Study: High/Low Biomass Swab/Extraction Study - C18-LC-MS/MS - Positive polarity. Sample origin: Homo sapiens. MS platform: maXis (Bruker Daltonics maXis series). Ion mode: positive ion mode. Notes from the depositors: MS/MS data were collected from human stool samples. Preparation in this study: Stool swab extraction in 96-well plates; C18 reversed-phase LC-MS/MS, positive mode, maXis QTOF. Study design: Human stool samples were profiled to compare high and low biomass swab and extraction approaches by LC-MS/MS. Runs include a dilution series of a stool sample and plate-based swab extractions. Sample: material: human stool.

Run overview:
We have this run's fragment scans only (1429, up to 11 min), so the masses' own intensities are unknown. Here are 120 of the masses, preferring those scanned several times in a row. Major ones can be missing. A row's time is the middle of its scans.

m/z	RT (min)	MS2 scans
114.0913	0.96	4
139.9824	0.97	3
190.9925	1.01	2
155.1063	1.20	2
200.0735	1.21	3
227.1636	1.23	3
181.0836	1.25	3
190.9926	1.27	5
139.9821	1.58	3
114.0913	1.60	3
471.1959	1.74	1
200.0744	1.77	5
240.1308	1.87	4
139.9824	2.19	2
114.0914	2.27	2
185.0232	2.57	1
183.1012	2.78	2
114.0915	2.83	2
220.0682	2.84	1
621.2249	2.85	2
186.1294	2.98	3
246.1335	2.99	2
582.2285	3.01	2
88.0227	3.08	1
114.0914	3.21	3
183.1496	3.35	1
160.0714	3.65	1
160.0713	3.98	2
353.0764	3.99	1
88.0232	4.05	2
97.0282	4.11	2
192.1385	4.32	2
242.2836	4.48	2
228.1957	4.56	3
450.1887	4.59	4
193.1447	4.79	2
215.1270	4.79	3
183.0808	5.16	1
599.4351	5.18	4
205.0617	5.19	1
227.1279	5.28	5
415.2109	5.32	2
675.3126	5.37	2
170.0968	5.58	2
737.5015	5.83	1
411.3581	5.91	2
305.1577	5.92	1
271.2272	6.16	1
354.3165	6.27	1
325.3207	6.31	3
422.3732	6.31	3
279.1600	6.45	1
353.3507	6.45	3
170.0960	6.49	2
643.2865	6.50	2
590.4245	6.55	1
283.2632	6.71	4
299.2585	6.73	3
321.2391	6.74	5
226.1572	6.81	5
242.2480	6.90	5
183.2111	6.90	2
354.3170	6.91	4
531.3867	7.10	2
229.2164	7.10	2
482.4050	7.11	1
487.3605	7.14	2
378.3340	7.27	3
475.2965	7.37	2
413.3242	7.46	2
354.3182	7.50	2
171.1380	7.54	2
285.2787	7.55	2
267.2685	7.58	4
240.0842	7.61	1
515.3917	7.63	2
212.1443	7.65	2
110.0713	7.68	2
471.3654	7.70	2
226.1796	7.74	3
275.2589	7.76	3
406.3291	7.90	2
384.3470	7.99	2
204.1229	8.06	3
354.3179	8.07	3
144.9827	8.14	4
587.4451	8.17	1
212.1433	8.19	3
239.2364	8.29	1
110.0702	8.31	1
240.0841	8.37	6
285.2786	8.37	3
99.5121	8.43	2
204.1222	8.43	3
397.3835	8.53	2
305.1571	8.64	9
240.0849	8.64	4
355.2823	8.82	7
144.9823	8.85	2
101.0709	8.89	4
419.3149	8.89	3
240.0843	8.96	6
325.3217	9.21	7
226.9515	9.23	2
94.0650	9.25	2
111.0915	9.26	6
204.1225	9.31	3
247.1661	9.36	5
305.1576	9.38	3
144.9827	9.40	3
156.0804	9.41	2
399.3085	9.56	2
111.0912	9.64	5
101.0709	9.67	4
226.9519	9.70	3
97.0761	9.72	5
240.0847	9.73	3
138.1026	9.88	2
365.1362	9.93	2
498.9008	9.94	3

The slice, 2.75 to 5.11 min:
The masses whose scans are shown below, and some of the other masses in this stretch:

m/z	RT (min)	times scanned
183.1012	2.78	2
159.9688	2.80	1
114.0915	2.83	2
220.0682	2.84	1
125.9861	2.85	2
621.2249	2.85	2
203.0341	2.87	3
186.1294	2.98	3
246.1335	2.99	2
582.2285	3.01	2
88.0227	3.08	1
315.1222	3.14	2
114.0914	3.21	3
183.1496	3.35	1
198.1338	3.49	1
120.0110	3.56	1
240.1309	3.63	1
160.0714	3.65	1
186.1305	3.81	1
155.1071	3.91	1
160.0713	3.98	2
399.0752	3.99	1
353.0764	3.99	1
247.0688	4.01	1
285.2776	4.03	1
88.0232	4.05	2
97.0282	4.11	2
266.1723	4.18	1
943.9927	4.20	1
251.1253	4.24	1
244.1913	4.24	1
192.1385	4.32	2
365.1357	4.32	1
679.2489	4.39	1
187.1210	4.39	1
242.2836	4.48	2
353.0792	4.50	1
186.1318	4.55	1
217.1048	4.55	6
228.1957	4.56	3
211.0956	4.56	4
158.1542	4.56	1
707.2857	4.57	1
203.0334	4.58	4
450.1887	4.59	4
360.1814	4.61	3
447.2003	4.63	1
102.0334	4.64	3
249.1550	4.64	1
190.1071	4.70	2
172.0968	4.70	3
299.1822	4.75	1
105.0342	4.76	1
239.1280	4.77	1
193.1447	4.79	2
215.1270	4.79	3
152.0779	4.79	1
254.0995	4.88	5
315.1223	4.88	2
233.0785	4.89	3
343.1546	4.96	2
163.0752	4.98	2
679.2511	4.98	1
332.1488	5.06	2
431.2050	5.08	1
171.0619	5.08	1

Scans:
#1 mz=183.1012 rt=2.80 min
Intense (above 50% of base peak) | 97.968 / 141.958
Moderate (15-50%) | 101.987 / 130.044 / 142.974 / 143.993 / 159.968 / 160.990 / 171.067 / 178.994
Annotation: Best ion formula, uncertain: C10H15O3+. A better scan would help confirm this. Much of the strong signal is not assigned to this ion.

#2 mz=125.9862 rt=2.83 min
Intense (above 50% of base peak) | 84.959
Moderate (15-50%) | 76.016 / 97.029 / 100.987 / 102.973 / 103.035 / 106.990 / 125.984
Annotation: Reads as calcium adduct ion (CaC3H4NO2+). A better scan would help confirm this.

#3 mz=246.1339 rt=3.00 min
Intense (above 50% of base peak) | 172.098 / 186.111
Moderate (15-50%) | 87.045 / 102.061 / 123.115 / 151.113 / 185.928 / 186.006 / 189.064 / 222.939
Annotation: Best ion formula, uncertain: C11H20NO5+.

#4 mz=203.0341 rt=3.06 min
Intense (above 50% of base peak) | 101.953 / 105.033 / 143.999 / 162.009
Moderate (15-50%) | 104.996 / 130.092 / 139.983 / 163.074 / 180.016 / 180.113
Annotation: Unknown.

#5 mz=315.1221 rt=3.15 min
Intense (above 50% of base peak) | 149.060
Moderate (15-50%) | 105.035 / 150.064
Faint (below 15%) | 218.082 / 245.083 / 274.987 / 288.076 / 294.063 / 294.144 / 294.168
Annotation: Tentatively Diethylene glycol dibenzoate, O=C(OCCOCCOC(=O)c1ccccc1)c1ccccc1 or a related isomer (C18H18O5, [M+H]+).
Assigned peaks: 105.035: C7H5O+; 149.060: C9H9O2+ (C9H10O3 lost); 245.083: C14H13O4+ (C4H6O lost)
Possible structures for C18H18O5 [M+H]+ (probability): Diethylene glycol dibenzoate, O=C(OCCOCCOC(=O)c1ccccc1)c1ccccc1 (43%); something else (57%)

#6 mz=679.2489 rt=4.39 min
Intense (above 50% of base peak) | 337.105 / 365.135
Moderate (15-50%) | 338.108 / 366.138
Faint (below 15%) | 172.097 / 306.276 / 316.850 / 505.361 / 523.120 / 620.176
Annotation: Not annotated.

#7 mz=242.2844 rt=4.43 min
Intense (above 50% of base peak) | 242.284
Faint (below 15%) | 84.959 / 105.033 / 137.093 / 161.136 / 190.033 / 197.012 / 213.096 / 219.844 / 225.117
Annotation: Best ion formula, uncertain: C16H36N+. Much of the strong signal is not assigned to this ion.

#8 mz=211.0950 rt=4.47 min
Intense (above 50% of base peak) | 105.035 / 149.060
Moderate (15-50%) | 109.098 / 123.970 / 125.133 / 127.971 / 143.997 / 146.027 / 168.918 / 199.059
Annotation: Best ion formula, uncertain: C11H15O4+. A better scan would help confirm this. Much of the strong signal is not assigned to this ion.

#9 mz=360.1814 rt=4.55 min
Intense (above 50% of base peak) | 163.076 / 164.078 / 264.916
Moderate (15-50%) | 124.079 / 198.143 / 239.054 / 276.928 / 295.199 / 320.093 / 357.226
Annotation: Best ion formula, uncertain: C20H26NO5+. This ion alone may not settle the call. Much of the strong signal is not assigned to this ion.

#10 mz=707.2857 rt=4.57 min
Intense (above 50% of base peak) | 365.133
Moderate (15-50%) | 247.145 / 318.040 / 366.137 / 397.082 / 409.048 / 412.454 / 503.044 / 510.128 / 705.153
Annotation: Composition C40H44NaO10+; not identified further. This ion alone may not settle the call. Much of the strong signal is not assigned to this ion.

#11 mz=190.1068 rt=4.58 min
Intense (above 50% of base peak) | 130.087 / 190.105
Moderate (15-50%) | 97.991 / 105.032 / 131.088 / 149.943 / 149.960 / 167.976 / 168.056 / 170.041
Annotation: No confident match or formula.

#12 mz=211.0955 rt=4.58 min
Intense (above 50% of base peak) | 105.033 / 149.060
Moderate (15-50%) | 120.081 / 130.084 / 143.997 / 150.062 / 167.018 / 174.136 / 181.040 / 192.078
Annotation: Low-mass fragments fit 120.081 C8H10N+. Possible markers: 120.081 (phenylalanine immonium).

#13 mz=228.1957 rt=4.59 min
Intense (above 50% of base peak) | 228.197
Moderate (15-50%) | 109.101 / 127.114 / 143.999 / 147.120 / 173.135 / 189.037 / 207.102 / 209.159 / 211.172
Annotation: Best ion formula, uncertain: C13H26NO2+. Much of the strong signal is not assigned to this ion.

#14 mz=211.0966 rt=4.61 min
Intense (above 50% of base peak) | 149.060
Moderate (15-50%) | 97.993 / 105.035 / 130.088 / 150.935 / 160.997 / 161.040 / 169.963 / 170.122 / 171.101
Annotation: C11H15O4+; most likely C11H14O4 as [M+H]+. No structure assigned. Much of the strong signal is not assigned to this ion.

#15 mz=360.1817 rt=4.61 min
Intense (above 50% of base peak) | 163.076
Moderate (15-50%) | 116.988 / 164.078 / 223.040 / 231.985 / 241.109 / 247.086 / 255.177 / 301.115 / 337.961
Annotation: Best ion formula, uncertain: C20H26NO5+. Much of the strong signal is not assigned to this ion.

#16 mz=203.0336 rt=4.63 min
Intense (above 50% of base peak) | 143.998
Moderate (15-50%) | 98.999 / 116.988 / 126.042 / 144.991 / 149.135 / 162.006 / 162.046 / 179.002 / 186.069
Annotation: Best ion formula, uncertain: C6H8ClN4O2+.

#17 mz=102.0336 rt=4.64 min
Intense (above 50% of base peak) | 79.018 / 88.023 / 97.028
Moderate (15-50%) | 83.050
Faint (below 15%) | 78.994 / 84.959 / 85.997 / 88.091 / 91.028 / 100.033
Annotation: Unassigned.

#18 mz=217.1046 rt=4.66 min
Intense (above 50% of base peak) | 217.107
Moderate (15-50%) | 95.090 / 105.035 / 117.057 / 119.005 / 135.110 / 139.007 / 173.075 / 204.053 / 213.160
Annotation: No annotation.

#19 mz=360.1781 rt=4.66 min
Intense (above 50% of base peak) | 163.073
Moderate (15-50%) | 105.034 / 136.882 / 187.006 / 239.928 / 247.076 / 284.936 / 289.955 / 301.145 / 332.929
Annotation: Best ion formula, uncertain: C20H26NO5+. This ion alone may not settle the call. Much of the strong signal is not assigned to this ion.

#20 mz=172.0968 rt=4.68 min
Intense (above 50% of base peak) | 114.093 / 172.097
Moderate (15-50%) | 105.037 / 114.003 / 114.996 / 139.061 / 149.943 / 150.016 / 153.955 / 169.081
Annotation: Best ion formula, uncertain: C8H14NO3+. Much of the strong signal is not assigned to this ion.

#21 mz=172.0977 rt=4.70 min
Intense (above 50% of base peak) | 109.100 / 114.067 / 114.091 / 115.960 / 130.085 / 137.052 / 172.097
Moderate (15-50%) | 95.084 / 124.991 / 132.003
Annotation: Best ion formula, uncertain: C8H14NO3+. A better scan would help confirm this.

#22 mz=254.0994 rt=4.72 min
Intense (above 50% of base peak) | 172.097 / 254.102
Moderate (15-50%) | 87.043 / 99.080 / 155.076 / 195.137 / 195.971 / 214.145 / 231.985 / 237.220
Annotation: Best ion formula, uncertain: C10H17NNaO5+. A better scan would help confirm this. Much of the strong signal is not assigned to this ion.

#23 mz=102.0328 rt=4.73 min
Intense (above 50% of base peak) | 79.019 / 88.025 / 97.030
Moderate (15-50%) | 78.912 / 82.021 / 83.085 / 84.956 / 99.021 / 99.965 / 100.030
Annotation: Unknown.

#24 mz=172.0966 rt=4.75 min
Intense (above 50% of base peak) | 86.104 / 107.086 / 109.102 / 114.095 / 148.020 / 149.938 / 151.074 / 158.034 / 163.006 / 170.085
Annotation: Best ion formula, uncertain: C8H14NO3+. A better scan would help confirm this. Much of the strong signal is not assigned to this ion.

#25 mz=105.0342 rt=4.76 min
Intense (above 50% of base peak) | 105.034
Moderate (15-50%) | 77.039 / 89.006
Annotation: Best ion formula, uncertain: C7H5O+. Possibly formed in the source.

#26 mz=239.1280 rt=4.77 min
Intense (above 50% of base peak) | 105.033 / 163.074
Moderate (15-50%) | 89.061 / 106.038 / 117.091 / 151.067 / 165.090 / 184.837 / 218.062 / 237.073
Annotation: C13H19O4+; most likely C13H18O4 as [M+H]+. No structure assigned. Much of the strong signal is not assigned to this ion.

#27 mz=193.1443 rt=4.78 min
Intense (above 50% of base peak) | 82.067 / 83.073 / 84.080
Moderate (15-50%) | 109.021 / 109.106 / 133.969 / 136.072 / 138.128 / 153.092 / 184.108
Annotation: Low-mass fragments fit 138.128 C9H16N+, 84.080 C5H10N+. Possible markers: 84.080 (lysine or pipecolate immonium).

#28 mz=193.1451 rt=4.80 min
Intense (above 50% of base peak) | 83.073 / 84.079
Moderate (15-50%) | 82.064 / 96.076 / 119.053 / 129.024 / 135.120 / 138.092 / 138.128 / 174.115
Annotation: Low-mass fragments fit 138.128 C9H16N+, 84.079 C5H10N+. Possible markers: 84.079 (lysine or pipecolate immonium).

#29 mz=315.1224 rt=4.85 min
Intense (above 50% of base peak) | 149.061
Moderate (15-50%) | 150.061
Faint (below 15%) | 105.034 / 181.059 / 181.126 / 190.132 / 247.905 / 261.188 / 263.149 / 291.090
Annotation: C18H19O5+; most likely C18H18O5 as [M+H]+. No structure assigned. A better scan would help confirm this.
Assigned peaks: 105.034: C7H5O+; 149.061: C9H9O2+ (C9H10O3 lost)
Possible structures for C18H18O5 [M+H]+ (probability): Diethylene glycol dibenzoate, O=C(OCCOCCOC(=O)c1ccccc1)c1ccccc1 (15%); something else (85%)

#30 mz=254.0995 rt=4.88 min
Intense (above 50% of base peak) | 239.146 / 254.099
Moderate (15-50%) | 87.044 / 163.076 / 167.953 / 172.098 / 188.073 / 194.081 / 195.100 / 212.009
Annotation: Low-mass fragments fit 87.044 C4H7O2+.

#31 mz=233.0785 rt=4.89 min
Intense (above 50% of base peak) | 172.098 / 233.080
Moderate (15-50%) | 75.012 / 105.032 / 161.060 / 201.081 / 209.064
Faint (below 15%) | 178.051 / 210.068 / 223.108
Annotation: Best ion formula, uncertain: C11H14NaO4+. This ion alone may not settle the call. Much of the strong signal is not assigned to this ion.

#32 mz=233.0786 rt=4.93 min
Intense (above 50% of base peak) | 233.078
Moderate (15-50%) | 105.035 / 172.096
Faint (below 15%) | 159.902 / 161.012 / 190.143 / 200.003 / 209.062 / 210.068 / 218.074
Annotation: Best ion formula, uncertain: C11H14NaO4+. This ion alone may not settle the call.

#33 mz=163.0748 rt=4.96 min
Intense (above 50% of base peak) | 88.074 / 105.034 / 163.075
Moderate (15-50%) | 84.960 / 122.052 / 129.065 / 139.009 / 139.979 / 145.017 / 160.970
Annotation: Best ion formula, uncertain: C10H11O2+. A better scan would help confirm this. Much of the strong signal is not assigned to this ion.

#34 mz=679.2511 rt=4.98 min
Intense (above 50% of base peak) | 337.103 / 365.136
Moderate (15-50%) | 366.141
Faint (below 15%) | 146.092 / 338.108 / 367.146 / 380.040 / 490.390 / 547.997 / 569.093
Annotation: No annotation.

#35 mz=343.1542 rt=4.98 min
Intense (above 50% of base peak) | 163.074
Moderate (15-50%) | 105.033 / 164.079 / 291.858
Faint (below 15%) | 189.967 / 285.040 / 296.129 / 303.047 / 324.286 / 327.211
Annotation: Likely Di(propylene glycol) dibenzoate, CC(COCC(C)OC(=O)c1ccccc1)OC(=O)c1ccccc1 or a close isomer (C20H22O5, [M+H]+). Much of the strong signal is not assigned to this ion.

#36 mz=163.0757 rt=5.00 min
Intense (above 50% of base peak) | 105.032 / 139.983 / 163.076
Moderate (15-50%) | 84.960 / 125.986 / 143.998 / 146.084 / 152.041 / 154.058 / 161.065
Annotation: Best ion formula, uncertain: C10H11O2+. A better scan would help confirm this. Much of the strong signal is not assigned to this ion.

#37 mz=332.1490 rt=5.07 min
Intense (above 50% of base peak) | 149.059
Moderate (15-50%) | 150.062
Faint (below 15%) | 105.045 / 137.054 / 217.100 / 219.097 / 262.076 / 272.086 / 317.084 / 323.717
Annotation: Best ion formula, uncertain: C18H22NO5+. A better scan would help confirm this.
Assigned peaks: 149.059: C9H9O2+ (C9H13NO3 lost); 217.100: C17H13+
Possible structures for C18H18O5 [M+NH4]+ (probability): Diethylene glycol dibenzoate, O=C(OCCOCCOC(=O)c1ccccc1)c1ccccc1 (11%); something else (89%)

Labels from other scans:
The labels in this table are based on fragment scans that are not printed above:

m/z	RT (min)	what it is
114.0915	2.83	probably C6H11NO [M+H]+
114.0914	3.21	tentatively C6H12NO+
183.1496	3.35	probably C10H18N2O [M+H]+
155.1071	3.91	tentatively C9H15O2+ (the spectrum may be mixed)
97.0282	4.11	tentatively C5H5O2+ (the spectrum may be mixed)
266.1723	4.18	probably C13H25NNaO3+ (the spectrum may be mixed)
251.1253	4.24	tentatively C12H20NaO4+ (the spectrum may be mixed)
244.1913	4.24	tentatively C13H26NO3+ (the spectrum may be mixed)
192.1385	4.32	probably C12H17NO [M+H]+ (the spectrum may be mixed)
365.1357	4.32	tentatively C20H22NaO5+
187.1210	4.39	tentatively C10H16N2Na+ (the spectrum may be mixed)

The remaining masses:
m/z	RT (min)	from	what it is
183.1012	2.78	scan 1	tentatively C10H15O3+ (the spectrum may be mixed)
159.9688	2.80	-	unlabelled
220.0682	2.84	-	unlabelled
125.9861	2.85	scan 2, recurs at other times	probably a calcium adduct ion (perhaps background, or a peak's tail)
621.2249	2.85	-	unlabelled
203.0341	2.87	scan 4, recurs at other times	unlabelled (perhaps background, or a peak's tail)
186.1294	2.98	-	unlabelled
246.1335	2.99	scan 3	tentatively C11H20NO5+
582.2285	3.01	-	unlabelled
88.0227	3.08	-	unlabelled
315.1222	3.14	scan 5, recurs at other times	tentatively Diethylene glycol dibenzoate or an isomer, C18H18O5 [M+H]+, usually a lab contaminant (perhaps background, or a peak's tail)
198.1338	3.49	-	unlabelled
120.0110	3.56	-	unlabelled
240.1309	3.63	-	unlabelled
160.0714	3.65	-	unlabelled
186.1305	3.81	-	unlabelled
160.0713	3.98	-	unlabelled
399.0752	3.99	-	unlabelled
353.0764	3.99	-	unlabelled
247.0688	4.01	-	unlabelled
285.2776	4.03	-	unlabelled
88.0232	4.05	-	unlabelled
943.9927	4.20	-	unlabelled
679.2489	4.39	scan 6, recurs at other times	unlabelled (perhaps background, or a peak's tail)
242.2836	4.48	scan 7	tentatively C16H36N+ (the spectrum may be mixed)
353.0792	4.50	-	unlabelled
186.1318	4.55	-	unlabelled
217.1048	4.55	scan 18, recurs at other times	unlabelled (perhaps background, or a peak's tail)
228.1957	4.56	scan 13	tentatively C13H26NO2+ (the spectrum may be mixed)
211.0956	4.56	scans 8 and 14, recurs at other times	probably C11H14O4 [M+H]+ (the spectrum may be mixed) (perhaps background, or a peak's tail)
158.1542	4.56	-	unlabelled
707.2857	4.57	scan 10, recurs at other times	probably C40H44NaO10+ (the spectrum may be mixed) (perhaps background, or a peak's tail)
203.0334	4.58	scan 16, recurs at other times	tentatively C6H8ClN4O2+ (perhaps background, or a peak's tail)
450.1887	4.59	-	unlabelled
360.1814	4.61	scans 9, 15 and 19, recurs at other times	tentatively C20H26NO5+ (the spectrum may be mixed) (perhaps background, or a peak's tail)
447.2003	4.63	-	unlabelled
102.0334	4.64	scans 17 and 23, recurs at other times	unlabelled (perhaps background, or a peak's tail)
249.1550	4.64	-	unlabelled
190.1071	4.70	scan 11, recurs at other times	unlabelled (perhaps background, or a peak's tail)
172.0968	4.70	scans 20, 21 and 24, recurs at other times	tentatively C8H14NO3+ (the spectrum may be mixed) (perhaps background, or a peak's tail)
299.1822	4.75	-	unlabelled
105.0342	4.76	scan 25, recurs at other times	tentatively C7H5O+ (perhaps background, or a peak's tail)
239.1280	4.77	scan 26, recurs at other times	probably C13H18O4 [M+H]+ (the spectrum may be mixed) (perhaps background, or a peak's tail)
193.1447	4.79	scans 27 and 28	unlabelled
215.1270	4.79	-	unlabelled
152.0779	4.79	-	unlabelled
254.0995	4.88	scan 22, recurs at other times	tentatively C10H17NNaO5+ (the spectrum may be mixed) (perhaps background, or a peak's tail)
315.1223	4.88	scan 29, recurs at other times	probably C18H18O5 [M+H]+ (perhaps background, or a peak's tail)
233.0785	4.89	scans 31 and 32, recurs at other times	tentatively C11H14NaO4+ (the spectrum may be mixed) (perhaps background, or a peak's tail)
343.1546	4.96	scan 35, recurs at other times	likely Di(propylene glycol) dibenzoate or an isomer, C20H22O5 [M+H]+ (the spectrum may be mixed), usually a lab contaminant (perhaps background, or a peak's tail)
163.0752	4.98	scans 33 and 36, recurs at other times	tentatively C10H11O2+ (the spectrum may be mixed) (perhaps background, or a peak's tail)
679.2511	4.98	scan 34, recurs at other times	unlabelled (perhaps background, or a peak's tail)
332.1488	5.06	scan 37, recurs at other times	tentatively C18H22NO5+ (perhaps background, or a peak's tail)
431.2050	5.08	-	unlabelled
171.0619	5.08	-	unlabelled